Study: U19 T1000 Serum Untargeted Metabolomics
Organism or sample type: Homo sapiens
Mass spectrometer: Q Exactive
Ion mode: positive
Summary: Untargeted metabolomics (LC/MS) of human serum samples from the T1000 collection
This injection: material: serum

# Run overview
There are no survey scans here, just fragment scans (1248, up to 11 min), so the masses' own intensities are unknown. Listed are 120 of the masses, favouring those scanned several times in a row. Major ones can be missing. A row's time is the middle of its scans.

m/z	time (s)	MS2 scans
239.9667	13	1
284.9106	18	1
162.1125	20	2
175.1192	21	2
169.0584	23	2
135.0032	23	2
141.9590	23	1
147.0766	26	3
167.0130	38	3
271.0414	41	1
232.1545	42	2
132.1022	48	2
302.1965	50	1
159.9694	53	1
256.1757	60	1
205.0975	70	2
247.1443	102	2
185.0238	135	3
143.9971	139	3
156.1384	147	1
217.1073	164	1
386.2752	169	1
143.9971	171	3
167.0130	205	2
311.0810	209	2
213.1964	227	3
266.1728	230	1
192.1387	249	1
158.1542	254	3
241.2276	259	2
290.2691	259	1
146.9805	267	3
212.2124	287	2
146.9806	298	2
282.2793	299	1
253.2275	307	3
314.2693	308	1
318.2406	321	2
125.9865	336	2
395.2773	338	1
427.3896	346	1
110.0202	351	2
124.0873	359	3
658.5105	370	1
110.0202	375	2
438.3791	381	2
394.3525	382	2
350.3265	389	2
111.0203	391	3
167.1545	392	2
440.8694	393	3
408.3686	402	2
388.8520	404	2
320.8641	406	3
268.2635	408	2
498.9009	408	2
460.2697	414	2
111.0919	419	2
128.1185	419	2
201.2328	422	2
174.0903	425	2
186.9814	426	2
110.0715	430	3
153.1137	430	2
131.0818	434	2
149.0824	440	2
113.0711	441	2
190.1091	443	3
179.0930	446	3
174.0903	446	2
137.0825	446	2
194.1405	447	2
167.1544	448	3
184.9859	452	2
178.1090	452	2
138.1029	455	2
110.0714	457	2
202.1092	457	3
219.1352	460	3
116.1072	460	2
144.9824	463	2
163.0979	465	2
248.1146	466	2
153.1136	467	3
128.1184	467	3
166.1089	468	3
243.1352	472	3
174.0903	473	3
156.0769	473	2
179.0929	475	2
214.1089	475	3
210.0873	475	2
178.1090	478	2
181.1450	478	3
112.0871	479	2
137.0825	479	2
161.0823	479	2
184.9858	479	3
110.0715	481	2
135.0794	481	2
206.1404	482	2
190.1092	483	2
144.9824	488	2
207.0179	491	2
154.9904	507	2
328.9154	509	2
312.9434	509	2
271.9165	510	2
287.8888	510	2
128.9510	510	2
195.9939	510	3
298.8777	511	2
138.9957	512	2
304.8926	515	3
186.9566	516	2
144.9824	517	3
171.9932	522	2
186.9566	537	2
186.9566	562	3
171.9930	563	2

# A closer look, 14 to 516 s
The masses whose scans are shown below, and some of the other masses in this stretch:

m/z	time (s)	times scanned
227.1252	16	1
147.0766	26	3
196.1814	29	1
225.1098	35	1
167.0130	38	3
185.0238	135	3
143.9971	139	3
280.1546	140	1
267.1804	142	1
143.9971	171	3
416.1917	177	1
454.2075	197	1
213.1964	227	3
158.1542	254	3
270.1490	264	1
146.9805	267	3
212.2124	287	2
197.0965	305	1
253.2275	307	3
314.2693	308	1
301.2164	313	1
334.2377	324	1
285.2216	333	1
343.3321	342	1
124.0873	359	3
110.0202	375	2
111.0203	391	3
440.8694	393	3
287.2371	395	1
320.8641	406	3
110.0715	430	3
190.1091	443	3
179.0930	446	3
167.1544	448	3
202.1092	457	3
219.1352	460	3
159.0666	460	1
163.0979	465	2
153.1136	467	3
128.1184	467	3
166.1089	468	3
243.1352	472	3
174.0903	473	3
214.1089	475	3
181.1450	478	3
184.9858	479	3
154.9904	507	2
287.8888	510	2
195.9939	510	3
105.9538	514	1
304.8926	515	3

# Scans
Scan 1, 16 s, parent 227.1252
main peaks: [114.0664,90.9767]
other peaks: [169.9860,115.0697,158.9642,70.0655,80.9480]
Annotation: Composition C8H15N6O2+; not identified further. (p = 0.95)

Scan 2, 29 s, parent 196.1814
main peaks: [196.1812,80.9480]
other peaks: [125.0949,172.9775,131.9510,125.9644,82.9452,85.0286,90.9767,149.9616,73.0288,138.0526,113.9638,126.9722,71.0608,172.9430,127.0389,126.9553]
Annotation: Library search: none. Formula: undetermined. Low-mass fragments fit 71.0608 C3H7N2+.

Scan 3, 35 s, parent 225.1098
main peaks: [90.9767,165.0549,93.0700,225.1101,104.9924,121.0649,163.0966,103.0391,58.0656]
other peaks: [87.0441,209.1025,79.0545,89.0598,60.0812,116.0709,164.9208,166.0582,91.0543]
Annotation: Tentative composition C10H18NaO4+. This spectrum alone may not be enough to confirm it.

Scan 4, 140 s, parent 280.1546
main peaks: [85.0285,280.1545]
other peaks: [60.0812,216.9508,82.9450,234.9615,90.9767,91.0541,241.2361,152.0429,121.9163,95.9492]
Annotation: Peaks explained: 91.0541 C7H7+, 85.0285 C4H5O2+, 60.0812 C3H10N+. Composition C15H22NO4+; not identified further. (p = 1.00)

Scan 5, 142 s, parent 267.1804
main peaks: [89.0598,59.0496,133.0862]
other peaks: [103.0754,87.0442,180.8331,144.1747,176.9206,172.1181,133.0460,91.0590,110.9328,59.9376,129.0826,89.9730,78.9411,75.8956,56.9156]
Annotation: Ion C12H27O6+, likely [M+H]+ of C12H26O6; structure open. A better scan would help confirm this. (p = 0.84).
Possible structures for C12H26O6 [M+H]+ (probability):
2,5,8,11,14,17-Hexaoxaoctadecane, COCCOCCOCCOCCOCCOC: 0.11
COCCOCCOCCCOCCOCCO (in silico): 0.07
1,2,3,4,5,6-hexamethoxyhexane, COCC(OC)C(OC)C(OC)C(COC)OC: 0.06
not listed: 0.76

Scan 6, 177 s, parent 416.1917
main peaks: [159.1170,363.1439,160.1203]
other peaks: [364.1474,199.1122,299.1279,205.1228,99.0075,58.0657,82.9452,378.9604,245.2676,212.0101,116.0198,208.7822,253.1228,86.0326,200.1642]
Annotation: Fragments: 363.1439 C19H23O7+, 299.1279 C18H19O4+, 199.1122 C14H15O+, 159.1170 C12H15+. Ion C19H30NO9+, likely [M+NH4]+ of C19H26O9; structure open. (p = 0.96)

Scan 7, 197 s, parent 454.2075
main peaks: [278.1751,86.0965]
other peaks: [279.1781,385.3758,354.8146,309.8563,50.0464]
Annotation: Ion C22H32NO9+, likely [M+H]+ of C22H31NO9; structure open. (p = 0.96). Likely class: Organooxygen compounds.
Possible structures for C22H31NO9 [M+H]+ (probability):
O=C(O)C1OC(Oc2cc(CCCCC(=O)N3CCCCC3)ccc2O)C(O)C(O)C1O (in silico): 0.12
O=C(O)C1OC(Oc2ccc(CCCCC(=O)N3CCCCC3)cc2O)C(O)C(O)C1O (in silico): 0.10
not listed: 0.78

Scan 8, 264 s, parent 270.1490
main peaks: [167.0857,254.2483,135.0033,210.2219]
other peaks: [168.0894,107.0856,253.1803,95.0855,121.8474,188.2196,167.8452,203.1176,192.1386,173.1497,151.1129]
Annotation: Composition C17H20NO2+; not identified further. (p = 0.94).
Possible structures for C17H16O2 [M+NH4]+ (probability):
benzhydryl 2-methylprop-2-enoate, C=C(C)C(=O)OC(c1ccccc1)c1ccccc1: 0.18
benzhydryl cyclopropanecarboxylate, O=C(OC(c1ccccc1)c1ccccc1)C1CC1: 0.05
(4-phenylphenyl)methyl 2-methylprop-2-enoate, C=C(C)C(=O)OCc1ccc(-c2ccccc2)cc1: 0.05
benzhydryl (Z)-but-2-enoate, CC=CC(=O)OC(c1ccccc1)c1ccccc1: 0.05
(4-phenylphenyl)methyl but-2-enoate, CC=CC(=O)OCc1ccc(-c2ccccc2)cc1: 0.04
not listed: 0.63

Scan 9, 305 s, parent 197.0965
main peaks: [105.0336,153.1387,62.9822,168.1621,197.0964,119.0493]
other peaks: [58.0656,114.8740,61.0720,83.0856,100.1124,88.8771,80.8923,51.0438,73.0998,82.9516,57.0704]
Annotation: Tentative composition C14H13O+. This spectrum alone may not be enough to confirm it. Some main peaks are unassigned, so the spectrum may be mixed.

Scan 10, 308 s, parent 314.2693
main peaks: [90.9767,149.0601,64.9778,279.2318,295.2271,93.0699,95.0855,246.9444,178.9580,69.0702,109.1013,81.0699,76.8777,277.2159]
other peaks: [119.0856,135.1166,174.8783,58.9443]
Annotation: Fragment formulas: 279.2318 C18H31O2+, 109.1013 C8H13+, 95.0855 C7H11+, 93.0699 C7H9+, 81.0699 C6H9+, 69.0702 C5H9+. Composition C18H36NO3+; not identified further. Some main peaks are unassigned, so the spectrum may be mixed.

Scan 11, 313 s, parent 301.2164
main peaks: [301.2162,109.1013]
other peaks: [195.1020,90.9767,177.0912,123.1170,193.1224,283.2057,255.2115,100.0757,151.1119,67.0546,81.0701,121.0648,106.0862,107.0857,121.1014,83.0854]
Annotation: Composition C20H29O2+; not identified further. (p = 0.99).
Possible structures for C20H28O2 [M+H]+ (probability):
CC12CCC(C(=C3C(=O)C4(C)CCC3C4(C)C)C1=O)C2(C)C: 0.09
CC12CC3(CC1=O)C(=CC2=O)CCC1C(C)(C)CCCC13C: 0.04
not listed: 0.87

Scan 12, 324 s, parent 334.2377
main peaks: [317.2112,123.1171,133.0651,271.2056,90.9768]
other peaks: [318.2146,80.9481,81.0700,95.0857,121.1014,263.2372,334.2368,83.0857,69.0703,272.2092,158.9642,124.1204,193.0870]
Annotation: Peaks explained: 317.2112 C20H29O3+, 123.1171 C9H15+. Ion C20H32NO3+, likely [M+NH4]+ of C20H28O3; structure open. (p = 0.99)

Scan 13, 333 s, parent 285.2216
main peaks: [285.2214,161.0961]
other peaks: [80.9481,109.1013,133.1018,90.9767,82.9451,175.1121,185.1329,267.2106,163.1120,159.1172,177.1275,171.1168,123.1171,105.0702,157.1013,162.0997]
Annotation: Fragments: 161.0961 C11H13O+, 109.1013 C8H13+. Tentative composition C20H29O+. (p = 0.83)

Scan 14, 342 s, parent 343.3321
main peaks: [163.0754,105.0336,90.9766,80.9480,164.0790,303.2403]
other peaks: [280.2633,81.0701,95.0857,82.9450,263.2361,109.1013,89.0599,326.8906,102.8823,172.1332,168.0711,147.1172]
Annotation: Tentative composition C20H43N2O2+. Another ion of the same compound would help confirm this.

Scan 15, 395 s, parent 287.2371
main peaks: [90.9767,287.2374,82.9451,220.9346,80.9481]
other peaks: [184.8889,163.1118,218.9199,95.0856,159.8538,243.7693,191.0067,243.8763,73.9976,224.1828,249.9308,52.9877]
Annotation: Tentative composition C20H31O+. A better scan would help confirm this. Some main peaks are unassigned, so the spectrum may be mixed.

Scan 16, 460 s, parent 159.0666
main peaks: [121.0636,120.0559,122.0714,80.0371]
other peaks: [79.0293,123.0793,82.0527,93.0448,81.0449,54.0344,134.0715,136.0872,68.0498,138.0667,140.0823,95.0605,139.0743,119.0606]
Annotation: The ion is best explained as C8H7N4+.

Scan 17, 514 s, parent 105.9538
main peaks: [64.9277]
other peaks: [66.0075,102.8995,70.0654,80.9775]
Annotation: Likely inorganic or metal-containing ion. (p = 0.65)

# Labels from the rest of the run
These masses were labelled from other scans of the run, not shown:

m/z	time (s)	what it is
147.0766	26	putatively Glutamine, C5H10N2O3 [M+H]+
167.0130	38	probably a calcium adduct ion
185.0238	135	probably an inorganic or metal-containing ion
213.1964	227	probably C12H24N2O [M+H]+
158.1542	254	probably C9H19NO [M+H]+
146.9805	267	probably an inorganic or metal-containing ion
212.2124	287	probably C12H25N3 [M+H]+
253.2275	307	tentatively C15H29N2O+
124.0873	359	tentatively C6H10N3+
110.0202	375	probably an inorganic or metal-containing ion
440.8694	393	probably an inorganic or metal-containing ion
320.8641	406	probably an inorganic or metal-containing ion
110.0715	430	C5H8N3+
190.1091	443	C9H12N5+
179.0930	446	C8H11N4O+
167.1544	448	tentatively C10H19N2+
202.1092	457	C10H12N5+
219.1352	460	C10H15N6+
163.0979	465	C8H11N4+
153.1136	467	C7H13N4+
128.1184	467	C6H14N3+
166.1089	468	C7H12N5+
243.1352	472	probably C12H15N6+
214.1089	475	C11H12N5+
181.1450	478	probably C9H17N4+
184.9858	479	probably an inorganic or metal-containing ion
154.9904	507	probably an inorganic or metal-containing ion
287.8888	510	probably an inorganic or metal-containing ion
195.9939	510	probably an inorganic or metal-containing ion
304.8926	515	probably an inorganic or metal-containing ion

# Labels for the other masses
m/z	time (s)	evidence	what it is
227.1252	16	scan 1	C8H15N6O2+
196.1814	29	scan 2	no label
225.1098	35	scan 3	tentatively C10H18NaO4+
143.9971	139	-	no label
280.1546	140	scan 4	C15H22NO4+
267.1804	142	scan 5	probably C12H26O6 [M+H]+
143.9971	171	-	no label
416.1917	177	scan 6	probably C19H26O9 [M+NH4]+
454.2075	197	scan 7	probably C22H31NO9 [M+H]+
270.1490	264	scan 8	C17H20NO2+
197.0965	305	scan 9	tentatively C14H13O+ (the spectrum may be mixed)
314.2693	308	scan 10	probably C18H36NO3+ (the spectrum may be mixed)
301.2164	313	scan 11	C20H29O2+
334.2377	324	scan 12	probably C20H28O3 [M+NH4]+
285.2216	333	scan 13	tentatively C20H29O+
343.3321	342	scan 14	tentatively C20H43N2O2+
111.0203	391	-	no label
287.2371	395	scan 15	tentatively C20H31O+ (the spectrum may be mixed)
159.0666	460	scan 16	C8H7N4+
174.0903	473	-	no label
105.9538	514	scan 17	probably an inorganic or metal-containing ion